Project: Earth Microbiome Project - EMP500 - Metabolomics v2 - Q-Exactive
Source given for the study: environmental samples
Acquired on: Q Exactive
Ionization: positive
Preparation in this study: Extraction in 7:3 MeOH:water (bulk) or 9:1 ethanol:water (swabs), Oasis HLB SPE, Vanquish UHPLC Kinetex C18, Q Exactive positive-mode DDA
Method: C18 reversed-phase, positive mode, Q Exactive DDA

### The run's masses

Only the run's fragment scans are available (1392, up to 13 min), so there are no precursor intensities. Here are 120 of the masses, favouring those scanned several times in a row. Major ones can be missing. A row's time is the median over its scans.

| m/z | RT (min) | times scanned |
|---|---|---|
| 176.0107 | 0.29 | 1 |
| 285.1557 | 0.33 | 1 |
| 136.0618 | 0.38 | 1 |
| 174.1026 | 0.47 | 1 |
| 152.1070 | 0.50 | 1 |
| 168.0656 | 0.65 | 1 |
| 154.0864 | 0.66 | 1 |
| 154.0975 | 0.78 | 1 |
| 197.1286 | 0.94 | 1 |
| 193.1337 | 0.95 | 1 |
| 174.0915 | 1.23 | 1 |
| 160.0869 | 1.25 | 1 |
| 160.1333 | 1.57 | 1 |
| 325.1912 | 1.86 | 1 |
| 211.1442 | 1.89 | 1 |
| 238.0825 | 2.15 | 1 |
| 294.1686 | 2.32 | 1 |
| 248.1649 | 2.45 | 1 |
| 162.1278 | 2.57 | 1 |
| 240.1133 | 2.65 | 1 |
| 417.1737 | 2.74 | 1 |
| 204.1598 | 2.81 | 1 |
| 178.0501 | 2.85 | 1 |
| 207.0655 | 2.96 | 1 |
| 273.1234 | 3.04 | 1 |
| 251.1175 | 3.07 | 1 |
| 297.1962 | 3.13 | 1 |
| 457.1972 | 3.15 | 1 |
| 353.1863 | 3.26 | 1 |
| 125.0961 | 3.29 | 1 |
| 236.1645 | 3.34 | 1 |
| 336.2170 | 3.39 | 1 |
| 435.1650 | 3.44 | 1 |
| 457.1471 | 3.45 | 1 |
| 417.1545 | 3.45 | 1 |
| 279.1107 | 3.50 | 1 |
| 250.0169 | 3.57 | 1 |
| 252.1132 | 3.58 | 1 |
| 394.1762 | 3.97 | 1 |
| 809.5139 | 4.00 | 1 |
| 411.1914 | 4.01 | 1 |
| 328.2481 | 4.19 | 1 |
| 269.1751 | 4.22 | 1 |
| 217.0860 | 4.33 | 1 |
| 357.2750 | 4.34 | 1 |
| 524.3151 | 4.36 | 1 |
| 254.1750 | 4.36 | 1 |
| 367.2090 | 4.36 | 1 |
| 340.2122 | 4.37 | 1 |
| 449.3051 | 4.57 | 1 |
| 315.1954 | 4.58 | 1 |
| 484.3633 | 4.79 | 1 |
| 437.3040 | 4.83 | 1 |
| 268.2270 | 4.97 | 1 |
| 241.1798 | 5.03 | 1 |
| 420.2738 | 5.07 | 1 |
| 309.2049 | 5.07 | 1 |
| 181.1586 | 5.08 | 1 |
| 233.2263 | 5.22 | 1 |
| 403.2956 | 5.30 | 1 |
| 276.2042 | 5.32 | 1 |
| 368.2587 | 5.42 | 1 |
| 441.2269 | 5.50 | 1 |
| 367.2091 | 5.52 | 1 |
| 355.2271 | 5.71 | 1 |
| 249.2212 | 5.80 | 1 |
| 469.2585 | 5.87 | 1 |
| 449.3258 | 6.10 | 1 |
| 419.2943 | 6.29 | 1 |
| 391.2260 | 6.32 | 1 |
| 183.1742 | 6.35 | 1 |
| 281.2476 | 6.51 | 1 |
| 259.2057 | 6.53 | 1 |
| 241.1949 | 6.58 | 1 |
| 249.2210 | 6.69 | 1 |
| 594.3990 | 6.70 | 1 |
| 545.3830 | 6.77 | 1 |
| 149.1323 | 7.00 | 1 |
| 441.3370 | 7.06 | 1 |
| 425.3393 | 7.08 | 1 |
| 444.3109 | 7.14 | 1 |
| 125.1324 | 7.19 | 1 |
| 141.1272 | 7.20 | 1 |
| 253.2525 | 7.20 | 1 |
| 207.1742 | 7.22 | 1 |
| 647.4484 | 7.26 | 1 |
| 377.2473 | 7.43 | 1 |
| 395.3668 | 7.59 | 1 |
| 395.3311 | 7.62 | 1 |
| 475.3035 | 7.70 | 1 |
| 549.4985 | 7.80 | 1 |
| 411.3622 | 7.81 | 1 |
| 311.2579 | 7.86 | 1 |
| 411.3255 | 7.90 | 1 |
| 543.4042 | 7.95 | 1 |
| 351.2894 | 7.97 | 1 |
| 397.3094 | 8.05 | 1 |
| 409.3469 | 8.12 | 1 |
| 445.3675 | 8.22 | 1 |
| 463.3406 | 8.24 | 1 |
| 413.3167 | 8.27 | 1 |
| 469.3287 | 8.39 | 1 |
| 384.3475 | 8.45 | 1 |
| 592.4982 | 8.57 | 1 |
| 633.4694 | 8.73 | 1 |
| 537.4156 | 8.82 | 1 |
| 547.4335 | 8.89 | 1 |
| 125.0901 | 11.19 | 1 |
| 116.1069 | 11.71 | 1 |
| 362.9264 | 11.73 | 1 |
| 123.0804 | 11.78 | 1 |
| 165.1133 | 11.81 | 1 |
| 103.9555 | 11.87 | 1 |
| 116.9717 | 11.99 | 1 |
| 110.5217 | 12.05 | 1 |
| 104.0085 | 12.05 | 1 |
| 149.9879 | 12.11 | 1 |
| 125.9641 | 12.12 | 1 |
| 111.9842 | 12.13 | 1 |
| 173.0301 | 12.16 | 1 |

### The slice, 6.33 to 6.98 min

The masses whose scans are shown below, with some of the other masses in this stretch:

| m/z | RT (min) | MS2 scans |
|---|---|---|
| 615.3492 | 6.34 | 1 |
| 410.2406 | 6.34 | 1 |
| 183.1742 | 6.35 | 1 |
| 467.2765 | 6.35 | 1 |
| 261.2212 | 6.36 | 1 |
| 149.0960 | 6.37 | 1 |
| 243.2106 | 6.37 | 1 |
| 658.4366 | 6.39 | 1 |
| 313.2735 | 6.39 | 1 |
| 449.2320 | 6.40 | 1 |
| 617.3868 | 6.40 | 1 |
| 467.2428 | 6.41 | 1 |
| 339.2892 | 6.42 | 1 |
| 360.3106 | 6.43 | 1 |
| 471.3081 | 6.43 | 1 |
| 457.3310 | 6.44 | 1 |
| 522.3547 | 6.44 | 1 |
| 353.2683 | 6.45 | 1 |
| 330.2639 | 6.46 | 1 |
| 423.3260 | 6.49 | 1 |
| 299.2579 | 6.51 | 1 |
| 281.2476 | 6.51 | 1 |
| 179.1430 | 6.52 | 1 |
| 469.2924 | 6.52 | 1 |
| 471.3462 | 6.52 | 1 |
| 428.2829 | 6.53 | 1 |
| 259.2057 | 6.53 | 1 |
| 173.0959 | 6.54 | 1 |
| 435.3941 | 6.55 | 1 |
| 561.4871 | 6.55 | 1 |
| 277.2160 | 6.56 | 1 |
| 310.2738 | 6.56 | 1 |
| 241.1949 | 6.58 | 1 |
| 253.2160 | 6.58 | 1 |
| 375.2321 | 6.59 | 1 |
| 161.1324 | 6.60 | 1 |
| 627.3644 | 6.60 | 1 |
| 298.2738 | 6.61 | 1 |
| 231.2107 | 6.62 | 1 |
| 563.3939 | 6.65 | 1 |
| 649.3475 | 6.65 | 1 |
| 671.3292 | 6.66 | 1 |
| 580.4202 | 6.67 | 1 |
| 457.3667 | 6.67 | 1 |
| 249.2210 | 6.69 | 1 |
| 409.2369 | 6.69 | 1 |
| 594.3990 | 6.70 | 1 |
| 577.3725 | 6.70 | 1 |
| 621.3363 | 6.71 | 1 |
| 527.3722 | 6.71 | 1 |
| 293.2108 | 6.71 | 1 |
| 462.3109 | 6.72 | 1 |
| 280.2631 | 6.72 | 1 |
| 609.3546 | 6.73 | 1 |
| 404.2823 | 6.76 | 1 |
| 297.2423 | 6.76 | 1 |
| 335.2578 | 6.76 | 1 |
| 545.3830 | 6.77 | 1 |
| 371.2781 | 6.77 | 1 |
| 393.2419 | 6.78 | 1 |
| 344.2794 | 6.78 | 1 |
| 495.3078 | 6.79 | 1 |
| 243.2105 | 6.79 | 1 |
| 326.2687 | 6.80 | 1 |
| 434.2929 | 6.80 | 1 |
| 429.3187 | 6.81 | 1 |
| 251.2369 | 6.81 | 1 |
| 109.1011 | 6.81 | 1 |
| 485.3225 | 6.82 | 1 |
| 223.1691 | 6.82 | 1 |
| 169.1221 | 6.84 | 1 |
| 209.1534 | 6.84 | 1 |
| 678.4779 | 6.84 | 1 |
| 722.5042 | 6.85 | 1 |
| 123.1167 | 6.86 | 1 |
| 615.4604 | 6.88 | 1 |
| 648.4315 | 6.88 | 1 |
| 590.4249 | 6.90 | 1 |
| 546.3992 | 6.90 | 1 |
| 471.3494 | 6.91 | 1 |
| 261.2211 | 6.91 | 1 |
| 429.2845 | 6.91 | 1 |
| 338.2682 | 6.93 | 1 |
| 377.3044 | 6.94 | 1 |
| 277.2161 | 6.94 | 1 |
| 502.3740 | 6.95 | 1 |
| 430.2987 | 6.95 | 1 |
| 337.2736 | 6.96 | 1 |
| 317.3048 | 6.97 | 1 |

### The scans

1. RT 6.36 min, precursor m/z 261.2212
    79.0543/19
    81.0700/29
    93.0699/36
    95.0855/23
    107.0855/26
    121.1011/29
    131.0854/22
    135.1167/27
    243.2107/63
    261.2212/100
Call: A weak lead: FA 18:3, C18H30O2, [M+H-H2O]+. (p = 0.54).
Assigned peaks: 79.0543 C6H7+ | 81.0700 C6H9+ | 93.0699 C7H9+ | 95.0855 C7H11+ | 107.0855 C8H11+ | 131.0854 C10H11+ | 135.1167 C10H15+ | 243.2107 C18H27+ (H2O lost) | 261.2212 C18H29O+ precursor

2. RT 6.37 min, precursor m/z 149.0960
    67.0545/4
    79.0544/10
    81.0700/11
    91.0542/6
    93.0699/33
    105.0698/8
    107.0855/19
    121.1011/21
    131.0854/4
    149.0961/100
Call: Composition C10H13O+; not identified further. (p = 1.00).
Assigned peaks: 67.0545 C5H7+ (C5H6O lost) | 79.0544 C6H7+ (C4H6O lost) | 81.0700 C6H9+ (C4H4O lost) | 91.0542 C7H7+ (C3H6O lost) | 93.0699 C7H9+ (C3H4O lost) | 105.0698 C8H9+ (C2H4O lost) | 107.0855 C8H11+ (C2H2O lost) | 131.0854 C10H11+ (H2O lost) | 149.0961 C10H13O+ precursor

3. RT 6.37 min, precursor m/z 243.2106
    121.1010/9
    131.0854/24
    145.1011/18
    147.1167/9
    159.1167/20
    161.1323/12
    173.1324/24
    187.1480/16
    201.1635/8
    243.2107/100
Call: Appears at about the same time as scan 1, and the two masses fit one molecule, C18H30O2, as [M+H-H2O]+ there and [M+H-2H2O]+ here. The ion is then C18H27+.
Assigned peaks: 131.0854 C10H11+ | 145.1011 C11H13+ (C7H14 lost) | 147.1167 C11H15+ (C7H12 lost) | 159.1167 C12H15+ (C6H12 lost) | 161.1323 C12H17+ (C6H10 lost) | 173.1324 C13H17+ (C5H10 lost) | 187.1480 C14H19+ (C4H8 lost) | 201.1635 C15H21+ (C3H6 lost) | 243.2107 C18H27+ precursor

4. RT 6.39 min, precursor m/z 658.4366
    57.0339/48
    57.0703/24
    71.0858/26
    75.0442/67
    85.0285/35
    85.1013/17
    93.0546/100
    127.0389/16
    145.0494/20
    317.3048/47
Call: Best ion formula, uncertain: C31H64NO13+.
Assigned peaks: 57.0339 C3H5O+ | 57.0703 C4H9+ | 71.0858 C5H11+ | 75.0442 C3H7O2+ | 85.0285 C4H5O2+ | 85.1013 C6H13+ | 93.0546 C3H9O3+ | 127.0389 C6H7O3+ | 145.0494 C6H9O4+ | 317.3048 C19H41O3+

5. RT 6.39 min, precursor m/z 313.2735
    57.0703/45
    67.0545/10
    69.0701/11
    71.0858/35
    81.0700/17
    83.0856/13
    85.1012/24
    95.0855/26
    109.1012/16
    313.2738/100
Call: Composition C19H37O3+; not identified further. (p = 1.00).
Assigned peaks: 57.0703 C4H9+ | 67.0545 C5H7+ | 69.0701 C5H9+ | 71.0858 C5H11+ | 81.0700 C6H9+ | 83.0856 C6H11+ | 85.1012 C6H13+ | 95.0855 C7H11+ | 109.1012 C8H13+ | 313.2738 C19H37O3+ precursor

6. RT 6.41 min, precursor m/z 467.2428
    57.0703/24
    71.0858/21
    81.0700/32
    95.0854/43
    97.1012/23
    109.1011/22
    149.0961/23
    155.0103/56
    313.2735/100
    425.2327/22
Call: Ion C28H35O6+, likely [M+H]+ of C28H34O6; structure open. (p = 0.84). Class: Benzene and substituted derivatives. A better scan would help confirm this.
Assigned peaks: 57.0703 C4H9+ | 71.0858 C5H11+ | 81.0700 C6H9+ | 95.0854 C7H11+ | 97.1012 C7H13+ | 109.1011 C8H13+ | 149.0961 C10H13O+ | 425.2327 C26H33O5+ (C2H2O lost)

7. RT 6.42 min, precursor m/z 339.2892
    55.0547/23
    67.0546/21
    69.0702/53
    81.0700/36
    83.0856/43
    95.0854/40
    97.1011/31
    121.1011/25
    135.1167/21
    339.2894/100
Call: Ion C21H39O3+, likely [M+H-H2O]+ of C21H40O4; structure open. (p = 0.98).
Assigned peaks: 55.0547 C4H7+ | 67.0546 C5H7+ | 69.0702 C5H9+ | 81.0700 C6H9+ | 83.0856 C6H11+ | 95.0854 C7H11+ | 97.1011 C7H13+ | 135.1167 C10H15+ | 339.2894 C21H39O3+ precursor

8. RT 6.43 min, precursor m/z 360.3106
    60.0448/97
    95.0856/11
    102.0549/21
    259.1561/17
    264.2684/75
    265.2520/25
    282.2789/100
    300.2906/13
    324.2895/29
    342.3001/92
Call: Lipid Cer 20:0;O3 (C20H41NO4, [M+H]+), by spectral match. Compound class: ceramide.
Assigned peaks: 60.0448 C2H6NO+ | 95.0856 C7H11+ | 102.0549 C4H8NO2+ | 264.2684 C18H34N+ | 265.2520 C18H33O+ | 282.2789 C18H36NO+ (C2H6O3 lost) | 324.2895 C20H38NO2+ (2 H2O lost) | 342.3001 C20H40NO3+ (H2O lost)

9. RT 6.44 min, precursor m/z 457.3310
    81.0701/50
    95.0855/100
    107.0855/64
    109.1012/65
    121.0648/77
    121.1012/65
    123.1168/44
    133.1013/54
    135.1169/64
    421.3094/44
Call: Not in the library, but it fragments like a known compound (CC(=CCCC(C)C1CCC2(C)C3=CCC4C(C)(C)C(=O)CCC4(C)C3CCC12C)C(=O)O) offset by +1.9793 = +O -CH2. Ion C29H45O4+, neutral C29H44O4. The scaffold is a hypothesis.
Assigned peaks: 81.0701 C6H9+ | 95.0855 C7H11+ | 107.0855 C8H11+ | 109.1012 C8H13+ | 121.0648 C8H9O+ | 123.1168 C9H15+ | 133.1013 C10H13+ | 135.1169 C10H15+

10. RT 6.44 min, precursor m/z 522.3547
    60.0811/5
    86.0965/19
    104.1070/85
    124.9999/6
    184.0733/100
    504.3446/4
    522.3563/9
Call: Fragments are those of a lysophosphatidylcholine. Mass fits LPC 18:1, C26H52NO7P, as [M+H]+.
Assigned peaks: 60.0811 C3H10N+ | 86.0965 C5H12N+ | 104.1070 C5H14NO+ | 124.9999 C2H6O4P+ | 184.0733 C5H15NO4P+ | 522.3563 C26H53NO7P+ precursor

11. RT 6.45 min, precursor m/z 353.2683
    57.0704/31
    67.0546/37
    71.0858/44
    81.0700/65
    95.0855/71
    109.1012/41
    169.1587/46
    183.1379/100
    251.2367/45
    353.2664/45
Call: Composition C21H37O4+; not identified further. (p = 1.00).
Assigned peaks: 57.0704 C4H9+ | 67.0546 C5H7+ | 71.0858 C5H11+ | 81.0700 C6H9+ | 95.0855 C7H11+ | 109.1012 C8H13+ | 169.1587 C11H21O+ | 183.1379 C11H19O2+ | 251.2367 C17H31O+ | 353.2664 C21H37O4+ precursor

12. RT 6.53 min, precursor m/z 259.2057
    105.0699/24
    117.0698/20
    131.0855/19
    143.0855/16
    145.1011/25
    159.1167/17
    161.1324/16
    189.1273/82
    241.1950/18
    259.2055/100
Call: Composition C18H27O+; not identified further. (p = 1.00). Class: Fatty Acyls.
Assigned peaks: 105.0699 C8H9+ | 117.0698 C9H9+ | 131.0855 C10H11+ | 143.0855 C11H11+ | 145.1011 C11H13+ | 159.1167 C12H15+ | 161.1324 C12H17+ (C6H10O lost) | 189.1273 C13H17O+ (C5H10 lost) | 241.1950 C18H25+ (H2O lost) | 259.2055 C18H27O+ precursor

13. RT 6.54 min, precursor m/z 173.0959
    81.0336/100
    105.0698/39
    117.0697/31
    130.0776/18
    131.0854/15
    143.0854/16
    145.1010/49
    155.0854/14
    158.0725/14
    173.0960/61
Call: Composition C12H13O+; not identified further. (p = 1.00).
Assigned peaks: 81.0336 C5H5O+ (C7H8 lost) | 105.0698 C8H9+ (C4H4O lost) | 117.0697 C9H9+ (C3H4O lost) | 130.0776 C10H10+• | 131.0854 C10H11+ (C2H2O lost) | 143.0854 C11H11+ (CH2O lost) | 145.1010 C11H13+ (CO lost) | 155.0854 C12H11+ (H2O lost) | 158.0725 C11H10O+• | 173.0960 C12H13O+ precursor

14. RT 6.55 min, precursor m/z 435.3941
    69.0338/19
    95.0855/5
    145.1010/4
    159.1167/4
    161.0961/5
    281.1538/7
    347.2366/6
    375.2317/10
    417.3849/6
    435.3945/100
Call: Small ions: 159.1167 C12H15+, 145.1010 C11H13+, 95.0855 C7H11+, 69.0338 C4H5O+. Formula: undetermined. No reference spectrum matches.

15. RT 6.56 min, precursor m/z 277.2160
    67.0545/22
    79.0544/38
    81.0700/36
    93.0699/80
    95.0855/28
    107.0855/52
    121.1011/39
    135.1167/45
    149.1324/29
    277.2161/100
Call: Composition C18H29O2+; not identified further. (p = 1.00).
Assigned peaks: 67.0545 C5H7+ | 79.0544 C6H7+ | 81.0700 C6H9+ | 93.0699 C7H9+ | 95.0855 C7H11+ | 107.0855 C8H11+ | 135.1167 C10H15+ | 149.1324 C11H17+ | 277.2161 C18H29O2+ precursor

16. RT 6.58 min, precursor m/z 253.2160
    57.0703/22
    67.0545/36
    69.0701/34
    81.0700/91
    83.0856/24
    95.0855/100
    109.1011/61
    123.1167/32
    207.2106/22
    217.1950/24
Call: Level 3: related to the [M+H-2H2O]+ ion of 8-hydroxy-8-(3-octyloxiran-2-yl)octanoic acid, CCCCCCCCC1OC1C(O)CCCCCCC(=O)O, with -C2H2 (-26.0157 Da). That gives C16H29O2+. Treat the relationship as a lead only.
Assigned peaks: 57.0703 C4H9+ | 67.0545 C5H7+ | 69.0701 C5H9+ | 81.0700 C6H9+ | 83.0856 C6H11+ | 95.0855 C7H11+ | 109.1011 C8H13+ | 123.1167 C9H15+ | 207.2106 C15H27+ (CH2O2 lost) | 217.1950 C16H25+ (2 H2O lost)

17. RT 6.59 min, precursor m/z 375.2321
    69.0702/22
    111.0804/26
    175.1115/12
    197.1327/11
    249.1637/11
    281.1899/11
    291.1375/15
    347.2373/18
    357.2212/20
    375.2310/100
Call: Precursor ion composition C26H31O2+; no structure assigned.
Assigned peaks: 69.0702 C5H9+ | 111.0804 C7H11O+ | 175.1115 C12H15O+ | 197.1327 C15H17+ | 249.1637 C19H21+ | 281.1899 C20H25O+ (C6H6O lost) | 291.1375 C20H19O2+ (C6H12 lost) | 347.2373 C25H31O+ (CO lost) | 357.2212 C26H29O+ (H2O lost) | 375.2310 C26H31O2+ precursor

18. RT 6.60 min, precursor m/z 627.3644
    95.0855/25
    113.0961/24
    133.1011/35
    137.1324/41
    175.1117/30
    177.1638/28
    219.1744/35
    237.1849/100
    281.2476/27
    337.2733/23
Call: Small ions: 137.1324 C10H17+, 133.1011 C10H13+, 113.0961 C7H13O+, 95.0855 C7H11+. Formula candidates: C33H56O9P+, score 0.23; C35H51N2O8+, score 0.18. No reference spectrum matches.

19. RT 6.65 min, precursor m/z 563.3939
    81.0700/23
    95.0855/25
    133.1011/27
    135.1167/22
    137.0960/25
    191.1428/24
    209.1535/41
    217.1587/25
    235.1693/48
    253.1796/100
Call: Composition C33H55O7+; not identified further. (p = 0.90).
Assigned peaks: 81.0700 C6H9+ | 95.0855 C7H11+ | 133.1011 C10H13+ | 135.1167 C10H15+ | 137.0960 C9H13O+ | 191.1428 C13H19O+ | 209.1535 C13H21O2+ | 217.1587 C15H21O+ | 235.1693 C15H23O2+ | 253.1796 C15H25O3+

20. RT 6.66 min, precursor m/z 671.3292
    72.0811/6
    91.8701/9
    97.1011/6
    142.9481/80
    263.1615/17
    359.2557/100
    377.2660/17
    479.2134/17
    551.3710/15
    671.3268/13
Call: Small ions: 97.1011 C7H13+, 72.0811 C4H10N+. Formula: undetermined. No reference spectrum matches.

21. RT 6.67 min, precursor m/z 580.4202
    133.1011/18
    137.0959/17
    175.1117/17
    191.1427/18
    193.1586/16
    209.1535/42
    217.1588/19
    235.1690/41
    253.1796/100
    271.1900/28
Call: Best ion formula, uncertain: C33H58NO7+. (p = 0.90).
Assigned peaks: 133.1011 C10H13+ | 137.0959 C9H13O+ | 175.1117 C12H15O+ | 191.1427 C13H19O+ | 193.1586 C13H21O+ | 209.1535 C13H21O2+ | 217.1588 C15H21O+ | 235.1690 C15H23O2+ | 253.1796 C15H25O3+ | 271.1900 C15H27O4+

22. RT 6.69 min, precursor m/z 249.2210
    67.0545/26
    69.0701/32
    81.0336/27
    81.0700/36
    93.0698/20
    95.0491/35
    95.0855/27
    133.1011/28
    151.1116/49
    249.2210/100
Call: Composition C17H29O+; not identified further. (p = 1.00).
Assigned peaks: 67.0545 C5H7+ | 69.0701 C5H9+ | 81.0336 C5H5O+ | 81.0700 C6H9+ | 93.0698 C7H9+ | 95.0491 C6H7O+ | 95.0855 C7H11+ | 133.1011 C10H13+ | 151.1116 C10H15O+ (C7H14 lost) | 249.2210 C17H29O+ precursor

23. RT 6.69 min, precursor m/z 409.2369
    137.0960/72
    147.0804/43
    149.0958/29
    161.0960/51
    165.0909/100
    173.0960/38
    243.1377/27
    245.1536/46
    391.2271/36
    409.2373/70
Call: Composition C26H33O4+; not identified further. (p = 0.99).
Assigned peaks: 137.0960 C9H13O+ | 147.0804 C10H11O+ | 149.0958 C10H13O+ | 161.0960 C11H13O+ | 165.0909 C10H13O2+ | 173.0960 C12H13O+ | 243.1377 C16H19O2+ | 245.1536 C16H21O2+ | 391.2271 C26H31O3+ (H2O lost) | 409.2373 C26H33O4+ precursor

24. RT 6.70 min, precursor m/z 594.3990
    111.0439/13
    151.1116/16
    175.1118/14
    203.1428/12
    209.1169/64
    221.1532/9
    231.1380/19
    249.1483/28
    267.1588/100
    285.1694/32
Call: Ion C33H56NO8+, likely [M+NH4]+ of C33H52O8; structure open. (p = 0.76).
Candidates for C33H55NO8 [M+H]+, with the chance of each: Discodermolide, C=CC=CC(C)C(OC(N)=O)C(C)C(O)C(C)CC(C)=CC(C)C(O)C(C)C=CC(O)CC1OC(=O)C(C)C(O)C1C: 0.10 | other: 0.90
Assigned peaks: 111.0439 C6H7O2+ | 151.1116 C10H15O+ | 175.1118 C12H15O+ | 203.1428 C14H19O+ | 209.1169 C12H17O3+ | 221.1532 C14H21O2+ | 231.1380 C15H19O2+ | 249.1483 C15H21O3+ | 267.1588 C15H23O4+ | 285.1694 C15H25O5+

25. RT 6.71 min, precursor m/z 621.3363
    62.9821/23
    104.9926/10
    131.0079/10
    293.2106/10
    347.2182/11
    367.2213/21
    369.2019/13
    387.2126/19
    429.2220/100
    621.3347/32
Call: Elutes with scan 24, and together they fit one molecule, C33H52O8, as [M+NH4]+ there and [M+2Na-H]+ here. Going by this scan only: Formula: undetermined. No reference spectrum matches.

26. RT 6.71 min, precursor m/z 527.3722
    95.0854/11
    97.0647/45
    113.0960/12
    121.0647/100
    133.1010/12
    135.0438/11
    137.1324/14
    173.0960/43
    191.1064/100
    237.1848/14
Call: Formula candidates: C33H51O5+, score 0.85. If C33H51O5+: assigned product ions: 237.1848 C15H25O2+, 191.1064 C12H15O2+, 173.0960 C12H13O+, 137.1324 C10H17+, 135.0438 C8H7O2+, 133.1010 C10H13+, 121.0647 C8H9O+, 113.0960 C7H13O+, 97.0647 C6H9O+, 95.0854 C7H11+. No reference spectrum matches.

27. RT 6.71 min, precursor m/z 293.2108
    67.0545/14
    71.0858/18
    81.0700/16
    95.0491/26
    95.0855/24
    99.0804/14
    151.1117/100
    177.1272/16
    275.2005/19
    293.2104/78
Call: Composition C18H29O3+; not identified further. (p = 1.00).
Assigned peaks: 67.0545 C5H7+ | 71.0858 C5H11+ | 81.0700 C6H9+ | 95.0491 C6H7O+ | 95.0855 C7H11+ | 99.0804 C6H11O+ | 151.1117 C10H15O+ | 177.1272 C12H17O+ | 275.2005 C18H27O2+ (H2O lost) | 293.2104 C18H29O3+ precursor

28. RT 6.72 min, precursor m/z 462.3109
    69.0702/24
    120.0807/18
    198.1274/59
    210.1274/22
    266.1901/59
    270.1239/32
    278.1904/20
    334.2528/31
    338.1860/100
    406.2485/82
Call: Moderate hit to echinulin, C=CC(C)(C)c1[nH]c2c(CC=C(C)C)cc(CC=C(C)C)cc2c1CC1NC(=O)C(C)NC1=O; C29H39N3O2 as [M+H]+. The formula is firmer than the structure.
Assigned peaks: 198.1274 C14H16N+ | 210.1274 C15H16N+ | 266.1901 C19H24N+ | 270.1239 C15H16N3O2+ | 278.1904 C20H24N+ | 334.2528 C24H32N+ | 338.1860 C20H24N3O2+ | 406.2485 C25H32N3O2+ (C4H8 lost)

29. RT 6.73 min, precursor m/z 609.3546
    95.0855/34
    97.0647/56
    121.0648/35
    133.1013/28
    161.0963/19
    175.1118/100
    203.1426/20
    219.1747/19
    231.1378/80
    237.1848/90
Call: Small ions: 133.1013 C10H13+, 121.0648 C8H9O+, 97.0647 C6H9O+, 95.0855 C7H11+. Formula candidates: C33H54O8P+, score 0.45. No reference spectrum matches.

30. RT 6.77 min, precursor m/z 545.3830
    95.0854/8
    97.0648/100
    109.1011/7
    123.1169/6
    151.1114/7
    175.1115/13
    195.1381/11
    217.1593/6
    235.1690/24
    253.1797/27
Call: Best ion formula, uncertain: C33H53O6+. (p = 0.87).
Assigned peaks: 95.0854 C7H11+ | 97.0648 C6H9O+ | 109.1011 C8H13+ | 123.1169 C9H15+ | 151.1114 C10H15O+ | 175.1115 C12H15O+ | 195.1381 C12H19O2+ | 217.1593 C15H21O+ | 235.1690 C15H23O2+ | 253.1797 C15H25O3+

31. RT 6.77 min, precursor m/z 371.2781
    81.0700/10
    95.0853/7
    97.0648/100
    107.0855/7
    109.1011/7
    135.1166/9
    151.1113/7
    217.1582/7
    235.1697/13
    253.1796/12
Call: Best ion formula, uncertain: C21H39O5+. This ion alone may not settle the call. (p = 0.75).
Assigned peaks: 81.0700 C6H9+ | 95.0853 C7H11+ | 97.0648 C6H9O+ | 107.0855 C8H11+ | 109.1011 C8H13+ | 135.1166 C10H15+ | 151.1113 C10H15O+ | 253.1796 C15H25O3+

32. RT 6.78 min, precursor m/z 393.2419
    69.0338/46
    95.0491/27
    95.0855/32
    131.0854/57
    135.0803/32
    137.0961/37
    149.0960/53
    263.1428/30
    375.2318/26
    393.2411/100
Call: Best ion formula, uncertain: C26H33O3+. (p = 0.76).
Assigned peaks: 69.0338 C4H5O+ | 95.0491 C6H7O+ | 95.0855 C7H11+ | 131.0854 C10H11+ | 135.0803 C9H11O+ | 137.0961 C9H13O+ | 149.0960 C10H13O+ | 263.1428 C19H19O+ | 375.2318 C26H31O2+ (H2O lost) | 393.2411 C26H33O3+ precursor

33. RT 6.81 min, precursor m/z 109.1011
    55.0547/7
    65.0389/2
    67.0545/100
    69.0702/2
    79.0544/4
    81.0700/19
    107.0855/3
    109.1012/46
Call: Composition C8H13+; not identified further. (p = 1.00).
Assigned peaks: 55.0547 C4H7+ (C4H6 lost) | 67.0545 C5H7+ (C3H6 lost) | 81.0700 C6H9+ (C2H4 lost) | 109.1012 C8H13+ precursor

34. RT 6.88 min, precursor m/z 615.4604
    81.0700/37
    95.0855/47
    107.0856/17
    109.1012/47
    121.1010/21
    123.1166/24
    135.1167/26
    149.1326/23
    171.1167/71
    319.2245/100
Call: Best ion formula, uncertain: C36H64NaO6+. This ion alone may not settle the call. (p = 0.80).
Assigned peaks: 81.0700 C6H9+ | 95.0855 C7H11+ | 107.0856 C8H11+ | 109.1012 C8H13+ | 123.1166 C9H15+ | 135.1167 C10H15+ | 149.1326 C11H17+ | 171.1167 C13H15+ | 319.2245 C18H32NaO3+

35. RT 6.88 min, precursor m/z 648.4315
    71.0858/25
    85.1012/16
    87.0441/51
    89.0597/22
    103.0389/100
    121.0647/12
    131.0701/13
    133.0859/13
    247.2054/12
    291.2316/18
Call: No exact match. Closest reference: Nonoxynol-9, CCCCCCCCCc1ccc(OCCOCCOCCOCCOCCOCCOCCOCCOCCO)cc1 ([M+NH4]+ 634.4525), shifted by +13.9793 (+O -H2). So [M+NH4]+ of C33H58O11. Probably CH2 oxidized to a carbonyl; the site is not known. The link is tentative.
Assigned peaks: 71.0858 C5H11+ | 85.1012 C6H13+ | 87.0441 C4H7O2+ | 89.0597 C4H9O2+ | 103.0389 C4H7O3+ | 121.0647 C8H9O+ | 131.0701 C6H11O3+ | 133.0859 C6H13O3+ | 247.2054 C17H27O+ | 291.2316 C19H31O2+

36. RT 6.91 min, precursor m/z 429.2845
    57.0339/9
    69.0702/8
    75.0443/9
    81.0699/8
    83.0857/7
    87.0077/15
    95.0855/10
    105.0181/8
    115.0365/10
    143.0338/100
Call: Small ions: 143.0338 C6H7O4+, 105.0181 C3H5O4+, 95.0855 C7H11+, 87.0077 C3H3O3+, 83.0857 C6H11+, 81.0699 C6H9+, 75.0443 C3H7O2+, 69.0702 C5H9+, 57.0339 C3H5O+. Formula: undetermined. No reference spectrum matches.

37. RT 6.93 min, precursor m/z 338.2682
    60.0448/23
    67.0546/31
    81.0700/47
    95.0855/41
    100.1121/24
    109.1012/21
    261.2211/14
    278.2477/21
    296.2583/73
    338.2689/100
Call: Composition C20H36NO3+; not identified further. (p = 1.00).
Assigned peaks: 60.0448 C2H6NO+ | 67.0546 C5H7+ | 81.0700 C6H9+ | 95.0855 C7H11+ | 100.1121 C6H14N+ | 109.1012 C8H13+ | 261.2211 C18H29O+ (C2H7NO2 lost) | 278.2477 C18H32NO+ (C2H4O2 lost) | 296.2583 C18H34NO2+ (C2H2O lost) | 338.2689 C20H36NO3+ precursor

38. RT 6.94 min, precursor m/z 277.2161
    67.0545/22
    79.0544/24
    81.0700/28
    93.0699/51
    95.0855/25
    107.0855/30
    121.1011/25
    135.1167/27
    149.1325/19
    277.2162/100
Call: Composition C18H29O2+; not identified further. (p = 1.00).
Assigned peaks: 67.0545 C5H7+ | 79.0544 C6H7+ | 81.0700 C6H9+ | 93.0699 C7H9+ | 95.0855 C7H11+ | 107.0855 C8H11+ | 135.1167 C10H15+ | 149.1325 C11H17+ | 277.2162 C18H29O2+ precursor

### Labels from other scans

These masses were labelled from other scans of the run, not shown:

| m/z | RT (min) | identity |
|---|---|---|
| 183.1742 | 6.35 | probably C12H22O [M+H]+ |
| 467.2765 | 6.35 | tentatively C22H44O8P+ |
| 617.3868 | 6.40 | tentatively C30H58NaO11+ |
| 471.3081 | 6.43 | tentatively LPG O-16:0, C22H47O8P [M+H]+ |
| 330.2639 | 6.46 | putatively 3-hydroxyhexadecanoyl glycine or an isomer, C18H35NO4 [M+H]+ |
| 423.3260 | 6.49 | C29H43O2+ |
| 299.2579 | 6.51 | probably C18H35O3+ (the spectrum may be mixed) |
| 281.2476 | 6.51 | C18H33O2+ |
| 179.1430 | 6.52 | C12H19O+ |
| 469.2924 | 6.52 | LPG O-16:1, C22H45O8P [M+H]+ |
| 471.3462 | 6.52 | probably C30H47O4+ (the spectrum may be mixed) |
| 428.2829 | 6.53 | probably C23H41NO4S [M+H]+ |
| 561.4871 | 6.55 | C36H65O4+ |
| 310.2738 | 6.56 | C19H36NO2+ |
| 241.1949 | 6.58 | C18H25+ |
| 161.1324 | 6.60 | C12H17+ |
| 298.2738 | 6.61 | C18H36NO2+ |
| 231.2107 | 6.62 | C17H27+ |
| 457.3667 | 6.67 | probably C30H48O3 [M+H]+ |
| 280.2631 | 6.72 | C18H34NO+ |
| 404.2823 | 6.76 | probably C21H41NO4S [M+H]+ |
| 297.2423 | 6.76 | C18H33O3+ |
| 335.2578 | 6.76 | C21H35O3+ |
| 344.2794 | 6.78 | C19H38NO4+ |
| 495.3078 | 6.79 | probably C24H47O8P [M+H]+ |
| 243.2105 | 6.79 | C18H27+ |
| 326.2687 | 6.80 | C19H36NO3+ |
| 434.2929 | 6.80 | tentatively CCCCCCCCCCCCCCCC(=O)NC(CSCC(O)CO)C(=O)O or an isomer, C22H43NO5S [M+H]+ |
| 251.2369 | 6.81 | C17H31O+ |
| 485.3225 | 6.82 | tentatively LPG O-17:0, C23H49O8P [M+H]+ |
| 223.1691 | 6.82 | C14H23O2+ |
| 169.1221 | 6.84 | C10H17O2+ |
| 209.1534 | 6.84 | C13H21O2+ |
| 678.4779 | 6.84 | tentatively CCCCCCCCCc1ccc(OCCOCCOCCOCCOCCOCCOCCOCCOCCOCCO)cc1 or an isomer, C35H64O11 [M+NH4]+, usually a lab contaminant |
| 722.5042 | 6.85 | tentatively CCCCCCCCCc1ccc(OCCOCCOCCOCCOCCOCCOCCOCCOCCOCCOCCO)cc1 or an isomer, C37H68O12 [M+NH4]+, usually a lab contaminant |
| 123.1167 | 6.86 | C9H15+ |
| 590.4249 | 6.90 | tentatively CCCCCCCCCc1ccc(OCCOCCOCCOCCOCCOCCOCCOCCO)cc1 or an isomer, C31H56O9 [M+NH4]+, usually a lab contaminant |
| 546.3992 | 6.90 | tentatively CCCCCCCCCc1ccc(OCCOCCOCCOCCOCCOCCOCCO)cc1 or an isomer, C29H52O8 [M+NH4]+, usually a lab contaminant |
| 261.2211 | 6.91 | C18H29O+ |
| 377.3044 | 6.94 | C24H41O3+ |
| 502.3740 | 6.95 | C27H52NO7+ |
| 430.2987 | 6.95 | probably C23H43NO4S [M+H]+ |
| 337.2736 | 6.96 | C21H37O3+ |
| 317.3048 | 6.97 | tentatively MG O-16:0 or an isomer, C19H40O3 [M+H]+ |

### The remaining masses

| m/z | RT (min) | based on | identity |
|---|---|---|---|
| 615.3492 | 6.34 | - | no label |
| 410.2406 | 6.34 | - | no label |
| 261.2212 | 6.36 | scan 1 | tentatively FA 18:3, C18H30O2 [M+H-H2O]+ |
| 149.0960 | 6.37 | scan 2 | C10H13O+ |
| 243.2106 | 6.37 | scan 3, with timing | probably [M+H-2H2O]+ of the molecule that gives 261.2212 (tentatively FA 18:3) |
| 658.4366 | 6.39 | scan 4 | tentatively C31H64NO13+ |
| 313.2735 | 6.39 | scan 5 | C19H37O3+ |
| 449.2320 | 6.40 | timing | probably [M+H-H2O]+ of the molecule that gives 467.2428 (C28H34O6) |
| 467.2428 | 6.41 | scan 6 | probably C28H34O6 [M+H]+ |
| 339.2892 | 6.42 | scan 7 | probably C21H40O4 [M+H-H2O]+ |
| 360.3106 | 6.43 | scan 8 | putatively Cer 20:0;O3, C20H41NO4 [M+H]+ |
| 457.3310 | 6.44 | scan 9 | C29H45O4+ |
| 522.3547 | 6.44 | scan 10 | LPC 18:1, C26H52NO7P [M+H]+ |
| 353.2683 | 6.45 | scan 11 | C21H37O4+ |
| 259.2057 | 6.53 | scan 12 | C18H27O+ |
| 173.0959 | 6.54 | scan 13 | C12H13O+ |
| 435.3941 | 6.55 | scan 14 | no label |
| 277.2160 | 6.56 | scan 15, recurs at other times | C18H29O2+ (perhaps background, or a peak's tail) |
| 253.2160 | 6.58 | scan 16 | C16H29O2+ |
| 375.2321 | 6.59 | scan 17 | C26H31O2+ |
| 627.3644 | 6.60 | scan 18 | no label |
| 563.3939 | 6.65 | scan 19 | C33H55O7+ |
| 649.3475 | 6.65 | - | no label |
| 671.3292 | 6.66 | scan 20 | no label |
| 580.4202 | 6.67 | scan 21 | tentatively C33H58NO7+ |
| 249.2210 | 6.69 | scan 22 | C17H29O+ |
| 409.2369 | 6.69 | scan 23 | C26H33O4+ |
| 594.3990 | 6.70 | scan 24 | probably C33H52O8 [M+NH4]+ |
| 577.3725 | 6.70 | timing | probably [M+H]+ of the molecule that gives 594.3990 (C33H52O8) |
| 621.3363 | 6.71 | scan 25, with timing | probably [M+2Na-H]+ of the molecule that gives 594.3990 (C33H52O8) |
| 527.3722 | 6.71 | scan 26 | no label |
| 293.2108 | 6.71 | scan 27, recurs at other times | C18H29O3+ (perhaps background, or a peak's tail) |
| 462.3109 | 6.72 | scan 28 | tentatively echinulin or an isomer, C29H39N3O2 [M+H]+ |
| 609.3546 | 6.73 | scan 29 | no label |
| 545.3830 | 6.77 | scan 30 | tentatively C33H53O6+ |
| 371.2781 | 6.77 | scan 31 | tentatively C21H39O5+ |
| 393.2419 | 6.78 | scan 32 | tentatively C26H33O3+ |
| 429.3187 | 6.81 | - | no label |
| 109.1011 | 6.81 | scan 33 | C8H13+ |
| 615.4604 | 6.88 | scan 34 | tentatively C36H64NaO6+ |
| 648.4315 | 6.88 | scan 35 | probably C33H58O11 [M+NH4]+ |
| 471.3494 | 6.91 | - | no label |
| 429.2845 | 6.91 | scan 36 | no label |
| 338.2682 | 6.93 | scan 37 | C20H36NO3+ |
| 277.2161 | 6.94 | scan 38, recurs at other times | C18H29O2+ (perhaps background, or a peak's tail) |

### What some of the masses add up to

- At 6.36 min, 2 masses probably come from one molecule, tentatively FA 18:3 (C18H30O2): 261.2212 [M+H-H2O]+ and 243.2106 [M+H-2H2O]+.
- At 6.41 min, 2 masses probably come from one molecule, C28H34O6: 467.2428 [M+H]+ and 449.2320 [M+H-H2O]+.
- At 6.70 min, 3 masses probably come from one molecule, C33H52O8: 594.3990 [M+NH4]+, 577.3725 [M+H]+ and 621.3363 [M+2Na-H]+.